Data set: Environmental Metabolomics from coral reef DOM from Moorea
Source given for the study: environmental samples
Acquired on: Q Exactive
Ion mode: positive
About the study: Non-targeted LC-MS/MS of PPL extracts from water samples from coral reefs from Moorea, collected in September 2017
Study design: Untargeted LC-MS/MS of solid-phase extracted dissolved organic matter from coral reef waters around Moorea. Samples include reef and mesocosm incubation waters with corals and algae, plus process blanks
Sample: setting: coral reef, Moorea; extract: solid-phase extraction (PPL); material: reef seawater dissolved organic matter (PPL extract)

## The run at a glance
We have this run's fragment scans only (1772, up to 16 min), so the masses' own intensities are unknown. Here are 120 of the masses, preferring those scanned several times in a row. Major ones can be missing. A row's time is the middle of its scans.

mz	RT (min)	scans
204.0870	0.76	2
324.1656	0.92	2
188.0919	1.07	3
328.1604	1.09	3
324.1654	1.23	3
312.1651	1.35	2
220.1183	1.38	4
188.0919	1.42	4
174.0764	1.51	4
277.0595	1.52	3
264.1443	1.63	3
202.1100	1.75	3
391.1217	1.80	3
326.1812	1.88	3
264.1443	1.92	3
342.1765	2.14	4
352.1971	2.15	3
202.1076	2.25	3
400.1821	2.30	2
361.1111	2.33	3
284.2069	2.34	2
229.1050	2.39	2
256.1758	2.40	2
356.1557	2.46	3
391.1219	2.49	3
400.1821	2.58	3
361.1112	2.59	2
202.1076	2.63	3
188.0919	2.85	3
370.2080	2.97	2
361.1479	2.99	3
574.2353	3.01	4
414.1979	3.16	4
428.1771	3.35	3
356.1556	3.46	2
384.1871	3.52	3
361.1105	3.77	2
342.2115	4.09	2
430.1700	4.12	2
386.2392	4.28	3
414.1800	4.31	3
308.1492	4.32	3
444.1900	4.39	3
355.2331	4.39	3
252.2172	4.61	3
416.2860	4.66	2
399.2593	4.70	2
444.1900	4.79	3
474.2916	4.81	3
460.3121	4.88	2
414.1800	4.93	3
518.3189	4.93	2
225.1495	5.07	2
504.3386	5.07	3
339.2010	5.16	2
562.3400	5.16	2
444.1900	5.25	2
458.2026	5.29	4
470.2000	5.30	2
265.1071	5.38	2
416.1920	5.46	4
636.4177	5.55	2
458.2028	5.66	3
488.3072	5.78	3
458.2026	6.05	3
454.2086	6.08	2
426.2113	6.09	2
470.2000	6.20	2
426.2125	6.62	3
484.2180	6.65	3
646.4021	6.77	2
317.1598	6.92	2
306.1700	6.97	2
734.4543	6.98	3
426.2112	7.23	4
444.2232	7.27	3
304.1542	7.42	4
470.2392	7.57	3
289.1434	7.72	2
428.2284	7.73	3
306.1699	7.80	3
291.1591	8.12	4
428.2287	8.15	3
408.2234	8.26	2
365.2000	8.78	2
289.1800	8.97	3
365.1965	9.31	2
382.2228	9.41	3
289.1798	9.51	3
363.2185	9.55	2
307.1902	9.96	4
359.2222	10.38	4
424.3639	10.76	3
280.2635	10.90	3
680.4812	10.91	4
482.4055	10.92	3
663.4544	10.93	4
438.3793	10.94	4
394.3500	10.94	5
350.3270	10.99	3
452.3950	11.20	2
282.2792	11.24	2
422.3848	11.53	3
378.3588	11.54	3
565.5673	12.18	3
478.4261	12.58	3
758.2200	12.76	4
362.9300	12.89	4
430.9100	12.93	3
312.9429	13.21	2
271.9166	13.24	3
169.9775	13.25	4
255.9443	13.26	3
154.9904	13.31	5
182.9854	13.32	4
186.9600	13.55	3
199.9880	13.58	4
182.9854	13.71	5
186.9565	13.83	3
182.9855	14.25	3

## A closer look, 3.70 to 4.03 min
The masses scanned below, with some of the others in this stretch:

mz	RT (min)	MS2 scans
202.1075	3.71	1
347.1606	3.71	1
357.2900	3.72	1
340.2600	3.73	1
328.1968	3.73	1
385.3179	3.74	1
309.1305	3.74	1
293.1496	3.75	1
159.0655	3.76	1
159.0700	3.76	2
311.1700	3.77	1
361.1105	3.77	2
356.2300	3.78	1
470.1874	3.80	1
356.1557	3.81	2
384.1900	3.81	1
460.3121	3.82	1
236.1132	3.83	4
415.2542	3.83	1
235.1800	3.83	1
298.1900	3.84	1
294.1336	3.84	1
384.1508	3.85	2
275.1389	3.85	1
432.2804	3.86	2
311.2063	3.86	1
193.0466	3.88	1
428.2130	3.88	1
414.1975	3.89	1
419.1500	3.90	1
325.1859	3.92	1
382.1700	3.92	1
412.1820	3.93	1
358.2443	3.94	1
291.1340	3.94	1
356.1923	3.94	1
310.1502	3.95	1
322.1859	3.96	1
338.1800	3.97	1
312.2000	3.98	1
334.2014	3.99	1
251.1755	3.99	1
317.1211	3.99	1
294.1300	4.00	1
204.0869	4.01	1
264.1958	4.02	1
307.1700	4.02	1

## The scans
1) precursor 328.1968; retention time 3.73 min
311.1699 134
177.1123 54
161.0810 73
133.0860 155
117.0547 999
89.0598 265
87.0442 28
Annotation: Likely COC(=O)COCCOCCOCCOCCOCCO (C13H26O8, [M+NH4]+). Confidence 0.73. Likely class: Carboxylic acids and derivatives.
Assigned peaks:
- 89.0598: C4H9O2+ (piece *CCOCCO)
- 117.0547: C5H9O3+
- 133.0860: C6H13O3+ (piece *CCOCCOCCO)
- 161.0810: C7H13O4+
- 177.1123: C8H17O4+ (piece *CCOCCOCCOCCO)
- 311.1699: C13H27O8+
Possible structures for C13H26O8 [M+NH4]+ (probability):
- COC(=O)COCCOCCOCCOCCOCCO: 0.73
- none of these: 0.27

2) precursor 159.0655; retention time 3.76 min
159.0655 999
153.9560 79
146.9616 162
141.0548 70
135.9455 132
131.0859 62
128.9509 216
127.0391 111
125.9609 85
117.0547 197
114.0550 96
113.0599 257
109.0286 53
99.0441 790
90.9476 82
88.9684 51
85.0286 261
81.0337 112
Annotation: Ion formula C7H11O4+; adduct and structure open. Possibly formed in the source. Confidence 0.97.
Assigned peaks:
- 81.0337: C5H5O+
- 85.0286: C4H5O2+
- 99.0441: C5H7O2+
- 109.0286: C6H5O2+
- 113.0599: C6H9O2+
- 117.0547: C5H9O3+
- 127.0391: C6H7O3+
- 141.0548: C7H9O3+
- 159.0655: C7H11O4+ precursor

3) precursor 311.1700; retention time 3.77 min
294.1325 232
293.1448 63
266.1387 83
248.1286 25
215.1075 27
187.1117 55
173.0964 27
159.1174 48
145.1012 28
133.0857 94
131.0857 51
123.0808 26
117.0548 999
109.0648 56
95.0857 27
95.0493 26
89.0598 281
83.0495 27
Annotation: Appears at about the same time as scan 1, and together they fit one molecule, C13H26O8, as [M+NH4]+ there and [M+H]+ here. The ion is then C13H27O8+.
Assigned peaks:
- 89.0598: C4H9O2+
- 109.0648: C7H9O+
- 117.0548: C5H9O3+
- 131.0857: C10H11+
- 133.0857: C6H13O3+
- 159.1174: C12H15+
Possible structures for C13H26O8 [M+H]+ (probability):
- COC(=O)COCCOCCOCCOCCOCCO: 0.14
- none of these: 0.86

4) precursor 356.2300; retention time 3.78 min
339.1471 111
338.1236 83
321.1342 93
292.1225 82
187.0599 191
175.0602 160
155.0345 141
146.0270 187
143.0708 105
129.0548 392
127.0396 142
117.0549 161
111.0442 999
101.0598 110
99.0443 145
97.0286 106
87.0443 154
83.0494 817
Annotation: Low-mass fragments fit 155.0345 C7H7O4+, 143.0708 C7H11O3+, 129.0548 C6H9O3+, 127.0396 C6H7O3+, 117.0549 C5H9O3+, 111.0442 C6H7O2+, 101.0598 C5H9O2+, 99.0443 C5H7O2+, 97.0286 C5H5O2+, 87.0443 C4H7O2+, 83.0494 C5H7O+.

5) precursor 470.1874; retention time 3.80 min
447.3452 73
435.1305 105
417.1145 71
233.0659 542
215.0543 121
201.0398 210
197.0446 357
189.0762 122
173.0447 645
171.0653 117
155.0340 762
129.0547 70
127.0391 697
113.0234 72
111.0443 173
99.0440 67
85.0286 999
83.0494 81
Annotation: Tentative composition C18H32NO13+. Confidence 0.81.
Assigned peaks:
- 83.0494: C5H7O+
- 85.0286: C4H5O2+
- 99.0440: C5H7O2+
- 111.0443: C6H7O2+
- 113.0234: C5H5O3+
- 127.0391: C6H7O3+
- 129.0547: C6H9O3+
- 155.0340: C7H7O4+
- 171.0653: C8H11O4+
- 173.0447: C7H9O5+
- 189.0762: C8H13O5+
- 197.0446: C9H9O5+
- 201.0398: C8H9O6+
- 215.0543: C9H11O6+
- 233.0659: C9H13O7+

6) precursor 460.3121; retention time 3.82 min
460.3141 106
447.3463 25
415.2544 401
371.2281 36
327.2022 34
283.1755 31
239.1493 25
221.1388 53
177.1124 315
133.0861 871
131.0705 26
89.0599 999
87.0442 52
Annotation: [M+NH4]+ of C20H42O10; best candidate, uncertain: PEG-10EO, CCOCCOCCOCCOCCOCCOCCOCCOCCOCCO. Confidence 0.55. Likely class: Organooxygen compounds.
Assigned peaks:
- 87.0442: C4H7O2+
- 89.0599: C4H9O2+
- 133.0861: C6H13O3+
- 177.1124: C8H17O4+
- 221.1388: C10H21O5+
- 415.2544: C18H39O10+
- 460.3141: C20H46NO10+ precursor
Possible structures for C20H42O10 [M+NH4]+ (probability):
- PEG-10EO, CCOCCOCCOCCOCCOCCOCCOCCOCCOCCO: 0.55
- none of these: 0.45

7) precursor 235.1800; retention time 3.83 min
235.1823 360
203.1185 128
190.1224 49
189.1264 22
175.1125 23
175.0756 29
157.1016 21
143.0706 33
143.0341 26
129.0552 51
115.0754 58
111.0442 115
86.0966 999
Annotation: C14H23N2O+; most likely C14H22N2O as [M+H]+. No structure assigned. This scan alone may not settle the call. Confidence 0.85.
Assigned peaks:
- 86.0966: C5H12N+
- 190.1224: C12H16NO+
- 235.1823: C14H23N2O+ precursor

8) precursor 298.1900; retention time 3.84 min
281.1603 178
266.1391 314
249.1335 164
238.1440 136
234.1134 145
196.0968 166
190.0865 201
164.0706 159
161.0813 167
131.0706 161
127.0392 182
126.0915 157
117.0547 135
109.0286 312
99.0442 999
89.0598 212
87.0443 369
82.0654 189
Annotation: Low-mass fragments fit 126.0915 C7H12NO+, 89.0598 C4H9O2+, 87.0443 C4H7O2+, 82.0654 C5H8N+.

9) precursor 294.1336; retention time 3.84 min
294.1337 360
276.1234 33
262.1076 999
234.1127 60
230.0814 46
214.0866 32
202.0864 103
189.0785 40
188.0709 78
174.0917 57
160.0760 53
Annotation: C15H20NO5+; most likely C15H19NO5 as [M+H]+. No structure assigned. Confidence 0.91.
Assigned peaks:
- 160.0760: C10H10NO+
- 174.0917: C11H12NO+
- 188.0709: C11H10NO2+
- 202.0864: C12H12NO2+
- 230.0814: C13H12NO3+
- 234.1127: C13H16NO3+
- 262.1076: C14H16NO4+
- 294.1337: C15H20NO5+ precursor

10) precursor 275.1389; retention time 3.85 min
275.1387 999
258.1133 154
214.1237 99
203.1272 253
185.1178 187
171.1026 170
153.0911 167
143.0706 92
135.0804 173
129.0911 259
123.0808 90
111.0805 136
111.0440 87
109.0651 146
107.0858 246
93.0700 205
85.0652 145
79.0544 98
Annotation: Ion formula C15H19N2O3+; adduct and structure open. This scan alone may not settle the call. Confidence 0.94.
Assigned peaks:
- 79.0544: C6H7+
- 85.0652: C5H9O+
- 93.0700: C7H9+
- 107.0858: C8H11+
- 109.0651: C7H9O+
- 111.0440: C6H7O2+
- 111.0805: C7H11O+
- 123.0808: C8H11O+
- 129.0911: C7H13O2+
- 135.0804: C9H11O+
- 143.0706: C7H11O3+
- 153.0911: C9H13O2+
- 171.1026: C9H15O3+
- 214.1237: C14H16NO+
- 258.1133: C15H16NO3+
- 275.1387: C15H19N2O3+ precursor

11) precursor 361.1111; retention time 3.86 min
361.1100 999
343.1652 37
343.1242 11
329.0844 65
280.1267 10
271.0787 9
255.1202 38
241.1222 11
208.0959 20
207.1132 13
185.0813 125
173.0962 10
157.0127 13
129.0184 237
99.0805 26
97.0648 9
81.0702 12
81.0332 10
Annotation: C13H22NaO10+; most likely C13H22O10 as [M+Na]+. No structure assigned. This ion alone may not settle the call. Confidence 0.81.
Assigned peaks:
- 81.0332: C5H5O+
- 81.0702: C6H9+
- 99.0805: C6H11O+
- 129.0184: C5H5O4+
- 157.0127: C6H5O5+
- 173.0962: C12H13O+
- 185.0813: C9H13O4+
- 255.1202: C11H20NaO5+
- 329.0844: C12H18NaO9+
- 361.1100: C13H22NaO10+ precursor

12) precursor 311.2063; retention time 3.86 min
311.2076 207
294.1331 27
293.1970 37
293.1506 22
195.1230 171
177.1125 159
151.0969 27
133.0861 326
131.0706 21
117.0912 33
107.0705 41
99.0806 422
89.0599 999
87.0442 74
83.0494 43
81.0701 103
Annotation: C14H31O7+; most likely C14H30O7 as [M+H]+. No structure assigned. Confidence 0.99. Likely class: Organooxygen compounds.
Assigned peaks:
- 81.0701: C6H9+
- 83.0494: C5H7O+
- 87.0442: C4H7O2+
- 89.0599: C4H9O2+
- 99.0806: C6H11O+
- 107.0705: C4H11O3+
- 133.0861: C6H13O3+
- 177.1125: C8H17O4+
- 195.1230: C8H19O5+
- 311.2076: C14H31O7+ precursor
Possible structures for C14H30O7 [M+H]+ (probability):
- CCC(CO)(CO)COCCOCCOCCOCCO: 0.49
- none of these: 0.51

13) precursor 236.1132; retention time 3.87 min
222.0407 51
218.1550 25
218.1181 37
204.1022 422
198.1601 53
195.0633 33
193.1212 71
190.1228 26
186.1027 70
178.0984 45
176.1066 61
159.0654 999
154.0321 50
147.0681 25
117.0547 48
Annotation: Tentative composition C9H18NO6+. Confidence 0.71.
Assigned peaks:
- 117.0547: C5H9O3+
- 159.0654: C7H11O4+
Possible structures for C9H14O6 [M+NH4]+ (probability):
- triacetin, CC(=O)OCC(COC(C)=O)OC(C)=O: 0.44
- none of these: 0.56

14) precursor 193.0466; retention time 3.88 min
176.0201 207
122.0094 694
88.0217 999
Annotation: Likely (3-amino-3-oxopropyl) N,N-dimethylcarbamodithioate, CN(C)C(=S)SCCC(N)=O (C6H12N2OS2, [M+H]+). Confidence 0.72. Likely class: Carboxylic acids and derivatives.
Assigned peaks:
- 88.0217: C3H6NS+
- 122.0094: C3H8NS2+
- 176.0201: C6H10NOS2+
Possible structures for C6H12N2OS2 [M+H]+ (probability):
- (3-amino-3-oxopropyl) N,N-dimethylcarbamodithioate, CN(C)C(=S)SCCC(N)=O: 0.72
- none of these: 0.28

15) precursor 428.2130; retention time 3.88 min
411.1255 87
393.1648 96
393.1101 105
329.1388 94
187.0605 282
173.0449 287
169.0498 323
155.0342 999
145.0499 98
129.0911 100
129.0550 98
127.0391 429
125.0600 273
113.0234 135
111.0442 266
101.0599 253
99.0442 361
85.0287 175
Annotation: C17H34NO11+; most likely C17H30O11 as [M+NH4]+. No structure assigned. Confidence 0.99. Likely class: Organooxygen compounds.
Assigned peaks:
- 85.0287: C4H5O2+
- 99.0442: C5H7O2+
- 101.0599: C5H9O2+
- 111.0442: C6H7O2+
- 113.0234: C5H5O3+
- 125.0600: C7H9O2+
- 127.0391: C6H7O3+
- 129.0550: C6H9O3+
- 129.0911: C7H13O2+
- 145.0499: C6H9O4+
- 155.0342: C7H7O4+
- 169.0498: C8H9O4+
- 173.0449: C7H9O5+
- 187.0605: C8H11O5+

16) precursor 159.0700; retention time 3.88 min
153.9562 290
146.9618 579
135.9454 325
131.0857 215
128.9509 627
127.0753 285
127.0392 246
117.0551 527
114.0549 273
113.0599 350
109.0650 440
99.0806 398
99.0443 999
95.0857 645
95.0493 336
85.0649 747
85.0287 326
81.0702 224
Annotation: Likely inorganic or metal-containing ion. This scan alone may not settle the call. Confidence 0.78.

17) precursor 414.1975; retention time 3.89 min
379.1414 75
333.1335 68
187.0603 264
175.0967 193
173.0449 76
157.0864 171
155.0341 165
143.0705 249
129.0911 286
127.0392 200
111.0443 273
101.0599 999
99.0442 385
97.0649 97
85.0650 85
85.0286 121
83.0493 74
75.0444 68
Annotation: C16H32NO11+; most likely C16H28O11 as [M+NH4]+. No structure assigned. Confidence 0.86.
Assigned peaks:
- 75.0444: C3H7O2+
- 83.0493: C5H7O+
- 85.0286: C4H5O2+
- 85.0650: C5H9O+
- 97.0649: C6H9O+
- 99.0442: C5H7O2+
- 101.0599: C5H9O2+
- 111.0443: C6H7O2+
- 127.0392: C6H7O3+
- 129.0911: C7H13O2+
- 143.0705: C7H11O3+
- 155.0341: C7H7O4+
- 157.0864: C8H13O3+
- 173.0449: C7H9O5+
- 175.0967: C8H15O4+
- 187.0603: C8H11O5+

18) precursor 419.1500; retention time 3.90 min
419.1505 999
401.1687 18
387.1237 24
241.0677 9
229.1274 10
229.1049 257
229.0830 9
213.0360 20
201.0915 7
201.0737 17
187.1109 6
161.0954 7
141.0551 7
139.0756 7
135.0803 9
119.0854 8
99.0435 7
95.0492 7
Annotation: Unknown.

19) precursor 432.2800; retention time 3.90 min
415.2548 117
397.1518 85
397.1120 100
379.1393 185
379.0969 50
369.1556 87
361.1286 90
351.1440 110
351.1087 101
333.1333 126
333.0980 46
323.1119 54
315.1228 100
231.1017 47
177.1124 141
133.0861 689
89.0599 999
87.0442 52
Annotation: Likely Nonaethylene glycol, OCCOCCOCCOCCOCCOCCOCCOCCOCCO or a close isomer (C18H38O10, [M+NH4]+). Confidence 0.83. Likely class: Organooxygen compounds.
Assigned peaks:
- 87.0442: C4H7O2+
- 89.0599: C4H9O2+
- 133.0861: C6H13O3+
- 177.1124: C8H17O4+
- 231.1017: C14H15O3+
- 415.2548: C18H39O10+
Possible structures for C18H38O10 [M+NH4]+ (probability):
- Nonaethylene glycol, OCCOCCOCCOCCOCCOCCOCCOCCOCCO: 0.46
- none of these: 0.54

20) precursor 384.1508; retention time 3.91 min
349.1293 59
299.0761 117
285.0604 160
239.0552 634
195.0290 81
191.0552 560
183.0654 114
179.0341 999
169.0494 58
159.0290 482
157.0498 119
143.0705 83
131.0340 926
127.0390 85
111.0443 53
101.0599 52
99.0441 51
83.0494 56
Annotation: C14H26NO11+; most likely C14H22O11 as [M+NH4]+. No structure assigned. Confidence 0.93.
Assigned peaks:
- 83.0494: C5H7O+
- 99.0441: C5H7O2+
- 101.0599: C5H9O2+
- 111.0443: C6H7O2+
- 127.0390: C6H7O3+
- 131.0340: C5H7O4+
- 143.0705: C7H11O3+
- 157.0498: C7H9O4+
- 159.0290: C6H7O5+
- 169.0494: C8H9O4+
- 179.0341: C9H7O4+
- 183.0654: C9H11O4+
- 191.0552: C7H11O6+
- 195.0290: C9H7O5+
- 239.0552: C11H11O6+
- 285.0604: C12H13O8+
- 299.0761: C13H15O8+

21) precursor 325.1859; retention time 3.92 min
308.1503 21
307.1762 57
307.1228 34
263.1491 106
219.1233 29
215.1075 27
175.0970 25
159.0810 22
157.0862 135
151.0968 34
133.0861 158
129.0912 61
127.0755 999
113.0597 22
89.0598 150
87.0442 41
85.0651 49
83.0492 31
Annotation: C14H29O8+; most likely C14H28O8 as [M+H]+. No structure assigned. Confidence 0.98.
Assigned peaks:
- 85.0651: C5H9O+
- 87.0442: C4H7O2+
- 89.0598: C4H9O2+
- 127.0755: C7H11O2+
- 129.0912: C7H13O2+
- 133.0861: C6H13O3+
- 157.0862: C8H13O3+
- 263.1491: C12H23O6+
- 307.1762: C14H27O7+

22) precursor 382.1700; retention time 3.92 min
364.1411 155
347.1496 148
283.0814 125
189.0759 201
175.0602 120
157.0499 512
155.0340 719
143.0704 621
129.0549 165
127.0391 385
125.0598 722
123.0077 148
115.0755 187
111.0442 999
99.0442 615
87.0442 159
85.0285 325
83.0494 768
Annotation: C15H28NO10+; most likely C15H24O10 as [M+NH4]+. No structure assigned. Confidence 0.94.
Assigned peaks:
- 83.0494: C5H7O+
- 85.0285: C4H5O2+
- 87.0442: C4H7O2+
- 99.0442: C5H7O2+
- 111.0442: C6H7O2+
- 115.0755: C6H11O2+
- 125.0598: C7H9O2+
- 127.0391: C6H7O3+
- 129.0549: C6H9O3+
- 143.0704: C7H11O3+
- 155.0340: C7H7O4+
- 157.0499: C7H9O4+
- 175.0602: C7H11O5+
- 189.0759: C8H13O5+
- 283.0814: C13H15O7+

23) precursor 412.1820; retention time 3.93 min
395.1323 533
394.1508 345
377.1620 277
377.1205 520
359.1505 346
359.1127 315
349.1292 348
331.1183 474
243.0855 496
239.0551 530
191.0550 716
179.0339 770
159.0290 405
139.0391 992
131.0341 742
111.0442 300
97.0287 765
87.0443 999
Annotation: Low-mass fragments fit 159.0290 C6H7O5+, 139.0391 C7H7O3+, 131.0341 C5H7O4+, 111.0442 C6H7O2+, 97.0287 C5H5O2+, 87.0443 C4H7O2+.

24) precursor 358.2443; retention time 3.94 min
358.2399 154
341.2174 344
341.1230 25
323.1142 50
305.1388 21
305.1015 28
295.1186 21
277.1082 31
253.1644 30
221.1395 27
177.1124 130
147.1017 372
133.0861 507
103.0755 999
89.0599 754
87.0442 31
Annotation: Likely COCCOCCOCCOCCOCCOCCOCCO (C15H32O8, [M+NH4]+). Confidence 0.76. Likely class: Organooxygen compounds.
Assigned peaks:
- 89.0599: C4H9O2+
- 103.0755: C5H11O2+ (piece *CCOCCOC)
- 133.0861: C6H13O3+
- 147.1017: C7H15O3+ (piece *CCOCCOCCOC)
- 177.1124: C8H17O4+
- 341.2174: C15H33O8+
- 358.2399: C15H36NO8+ precursor
Possible structures for C15H32O8 [M+NH4]+ (probability):
- COCCOCCOCCOCCOCCOCCOCCO: 0.76
- none of these: 0.24

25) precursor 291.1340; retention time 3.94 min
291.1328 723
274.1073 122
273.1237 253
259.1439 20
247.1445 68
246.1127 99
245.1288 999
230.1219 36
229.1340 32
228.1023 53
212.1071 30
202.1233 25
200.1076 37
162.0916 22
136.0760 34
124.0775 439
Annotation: Ion formula C15H19N2O4+; adduct and structure open. Confidence 1.00.
Assigned peaks:
- 228.1023: C14H14NO2+
- 245.1288: C14H17N2O2+
- 246.1127: C14H16NO3+
- 247.1445: C14H19N2O2+
- 273.1237: C15H17N2O3+
- 274.1073: C15H16NO4+
- 291.1328: C15H19N2O4+ precursor

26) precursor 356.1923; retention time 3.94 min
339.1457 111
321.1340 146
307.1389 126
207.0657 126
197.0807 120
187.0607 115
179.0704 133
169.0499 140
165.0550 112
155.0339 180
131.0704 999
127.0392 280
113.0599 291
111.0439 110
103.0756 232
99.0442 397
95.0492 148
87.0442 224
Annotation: C14H30NO9+; most likely C14H26O9 as [M+NH4]+. No structure assigned. This scan alone may not settle the call. Confidence 0.80.
Assigned peaks:
- 87.0442: C4H7O2+
- 95.0492: C6H7O+
- 99.0442: C5H7O2+
- 103.0756: C5H11O2+
- 111.0439: C6H7O2+
- 113.0599: C6H9O2+
- 127.0392: C6H7O3+
- 131.0704: C6H11O3+
- 155.0339: C7H7O4+
- 165.0550: C9H9O3+
- 169.0499: C8H9O4+
- 179.0704: C10H11O3+
- 187.0607: C8H11O5+
- 307.1389: C13H23O8+

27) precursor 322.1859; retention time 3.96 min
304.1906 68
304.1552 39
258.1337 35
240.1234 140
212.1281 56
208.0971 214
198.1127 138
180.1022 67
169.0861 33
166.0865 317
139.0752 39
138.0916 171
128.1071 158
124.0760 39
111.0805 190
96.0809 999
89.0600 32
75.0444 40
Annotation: Tentative formulas, best first: C14H28NO7+, score 0.58. Assuming C14H28NO7+: assigned ions: 240.1234 C12H18NO4+, 212.1281 C11H18NO3+, 208.0971 C11H14NO3+, 166.0865 C9H12NO2+, 111.0805 C7H11O+.

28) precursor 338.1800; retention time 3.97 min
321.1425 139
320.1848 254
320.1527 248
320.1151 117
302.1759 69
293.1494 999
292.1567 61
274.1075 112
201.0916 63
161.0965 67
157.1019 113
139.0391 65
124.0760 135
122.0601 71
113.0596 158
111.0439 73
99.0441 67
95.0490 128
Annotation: Low-mass fragments fit 157.1019 C12H13+, 139.0391 C7H7O3+, 124.0760 C7H10NO+, 122.0601 C7H8NO+, 113.0596 C6H9O2+, 111.0439 C6H7O2+, 99.0441 C5H7O2+, 95.0490 C6H7O+.

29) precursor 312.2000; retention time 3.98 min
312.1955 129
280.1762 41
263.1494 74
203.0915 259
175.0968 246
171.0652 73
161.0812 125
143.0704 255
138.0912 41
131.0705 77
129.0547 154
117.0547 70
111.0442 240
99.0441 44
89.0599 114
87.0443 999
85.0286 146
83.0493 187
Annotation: Low-mass fragments fit 111.0442 C6H7O2+, 89.0599 C4H9O2+, 87.0443 C4H7O2+, 85.0286 C4H5O2+, 83.0493 C5H7O+.

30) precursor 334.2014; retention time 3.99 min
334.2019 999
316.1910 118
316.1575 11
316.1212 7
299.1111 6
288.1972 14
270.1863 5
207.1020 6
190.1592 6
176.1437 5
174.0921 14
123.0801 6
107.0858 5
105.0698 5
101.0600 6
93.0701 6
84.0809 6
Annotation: C19H28NO4+; most likely C19H27NO4 as [M+H]+. No structure assigned. Confidence 0.84.
Assigned peaks:
- 84.0809: C5H10N+
- 93.0701: C7H9+
- 101.0600: C5H9O2+
- 105.0698: C8H9+
- 107.0858: C8H11+
- 123.0801: C8H11O+
- 174.0921: C11H12NO+
- 176.1437: C12H18N+
- 190.1592: C13H20N+
- 207.1020: C12H15O3+
- 270.1863: C18H24NO+
- 288.1972: C18H26NO2+
- 316.1910: C19H26NO3+
- 334.2019: C19H28NO4+ precursor

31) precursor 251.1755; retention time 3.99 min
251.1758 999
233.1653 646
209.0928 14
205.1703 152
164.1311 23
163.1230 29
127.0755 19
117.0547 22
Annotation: C14H23N2O2+; most likely C14H22N2O2 as [M+H]+. No structure assigned. Confidence 0.98.
Assigned peaks:
- 163.1230: C10H15N2+
- 205.1703: C13H21N2+
- 233.1653: C14H21N2O+
- 251.1758: C14H23N2O2+ precursor

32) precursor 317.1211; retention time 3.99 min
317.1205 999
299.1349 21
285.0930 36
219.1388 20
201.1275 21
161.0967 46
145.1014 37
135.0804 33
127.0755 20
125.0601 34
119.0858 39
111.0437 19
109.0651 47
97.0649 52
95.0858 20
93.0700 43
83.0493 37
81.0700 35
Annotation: Tentative composition C12H22NaO8+. This spectrum alone may not be enough to confirm it. Confidence 0.55.
Assigned peaks:
- 81.0700: C6H9+
- 83.0493: C5H7O+
- 93.0700: C7H9+
- 95.0858: C7H11+
- 97.0649: C6H9O+
- 109.0651: C7H9O+
- 111.0437: C6H7O2+
- 119.0858: C9H11+
- 125.0601: C7H9O2+
- 127.0755: C7H11O2+
- 135.0804: C9H11O+
- 145.1014: C11H13+
- 161.0967: C11H13O+
- 317.1205: C12H22NaO8+ precursor

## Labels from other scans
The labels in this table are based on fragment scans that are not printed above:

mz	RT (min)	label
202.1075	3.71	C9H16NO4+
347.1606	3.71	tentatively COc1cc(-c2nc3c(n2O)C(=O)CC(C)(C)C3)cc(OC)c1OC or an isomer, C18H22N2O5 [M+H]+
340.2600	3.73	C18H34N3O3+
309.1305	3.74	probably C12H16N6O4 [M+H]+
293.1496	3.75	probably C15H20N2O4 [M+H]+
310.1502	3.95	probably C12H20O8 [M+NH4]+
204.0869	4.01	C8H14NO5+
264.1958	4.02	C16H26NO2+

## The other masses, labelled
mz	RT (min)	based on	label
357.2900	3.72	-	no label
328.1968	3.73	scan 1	likely COC(=O)COCCOCCOCCOCCOCCO, C13H26O8 [M+NH4]+, usually a lab contaminant
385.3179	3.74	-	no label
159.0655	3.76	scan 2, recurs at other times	C7H11O4+ (perhaps background, or a peak's tail)
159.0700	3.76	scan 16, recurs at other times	probably an inorganic or metal-containing ion (perhaps background, or a peak's tail)
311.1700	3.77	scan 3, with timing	probably [M+H]+ of the molecule that gives 328.1968 (likely COC(=O)COCCOCCOCCOCCOCCO), usually a lab contaminant
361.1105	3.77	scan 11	probably C13H22O10 [M+Na]+
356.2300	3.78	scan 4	no label
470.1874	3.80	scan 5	tentatively C18H32NO13+
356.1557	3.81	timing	probably [M+NH4]+ of the molecule that gives 361.1105 (C13H22O10)
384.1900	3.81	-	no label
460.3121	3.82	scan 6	tentatively PEG-10EO, C20H42O10 [M+NH4]+, usually a lab contaminant
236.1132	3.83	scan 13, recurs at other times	tentatively C9H18NO6+ (perhaps background, or a peak's tail)
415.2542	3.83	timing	probably [M+H]+ of the molecule that gives 432.2804 (likely Nonaethylene glycol or an isomer), usually a lab contaminant
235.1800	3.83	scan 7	probably C14H22N2O [M+H]+
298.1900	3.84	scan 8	no label
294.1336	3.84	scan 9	probably C15H19NO5 [M+H]+
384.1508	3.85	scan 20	probably C14H22O11 [M+NH4]+
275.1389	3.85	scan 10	probably C15H19N2O3+
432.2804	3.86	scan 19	likely Nonaethylene glycol or an isomer, C18H38O10 [M+NH4]+, usually a lab contaminant
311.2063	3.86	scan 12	probably C14H30O7 [M+H]+
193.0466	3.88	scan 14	likely (3-amino-3-oxopropyl) N,N-dimethylcarbamodithioate, C6H12N2OS2 [M+H]+, usually a lab contaminant
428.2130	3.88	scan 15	probably C17H30O11 [M+NH4]+
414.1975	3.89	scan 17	probably C16H28O11 [M+NH4]+
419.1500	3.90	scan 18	no label
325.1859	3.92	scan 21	probably C14H28O8 [M+H]+
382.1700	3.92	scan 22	probably C15H24O10 [M+NH4]+
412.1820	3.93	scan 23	no label
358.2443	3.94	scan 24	likely COCCOCCOCCOCCOCCOCCOCCO, C15H32O8 [M+NH4]+, usually a lab contaminant
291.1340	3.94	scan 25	C15H19N2O4+
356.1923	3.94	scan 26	probably C14H26O9 [M+NH4]+
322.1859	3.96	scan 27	no label
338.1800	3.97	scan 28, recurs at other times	no label (perhaps background, or a peak's tail)
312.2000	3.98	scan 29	no label
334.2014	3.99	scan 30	probably C19H27NO4 [M+H]+
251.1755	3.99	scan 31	probably C14H22N2O2 [M+H]+
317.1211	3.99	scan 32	tentatively C12H22NaO8+
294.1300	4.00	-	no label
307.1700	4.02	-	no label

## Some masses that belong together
- At 3.73 min, 2 masses probably come from one molecule, likely COC(=O)COCCOCCOCCOCCOCCO (C13H26O8), usually a lab contaminant: 328.1968 [M+NH4]+ and 311.1700 [M+H]+.
- At 3.77 min, 2 masses probably come from one molecule, C13H22O10: 361.1105 [M+Na]+ and 356.1557 [M+NH4]+.
- At 3.86 min, 2 masses probably come from one molecule, likely Nonaethylene glycol or an isomer (C18H38O10), usually a lab contaminant: 432.2804 [M+NH4]+ and 415.2542 [M+H]+.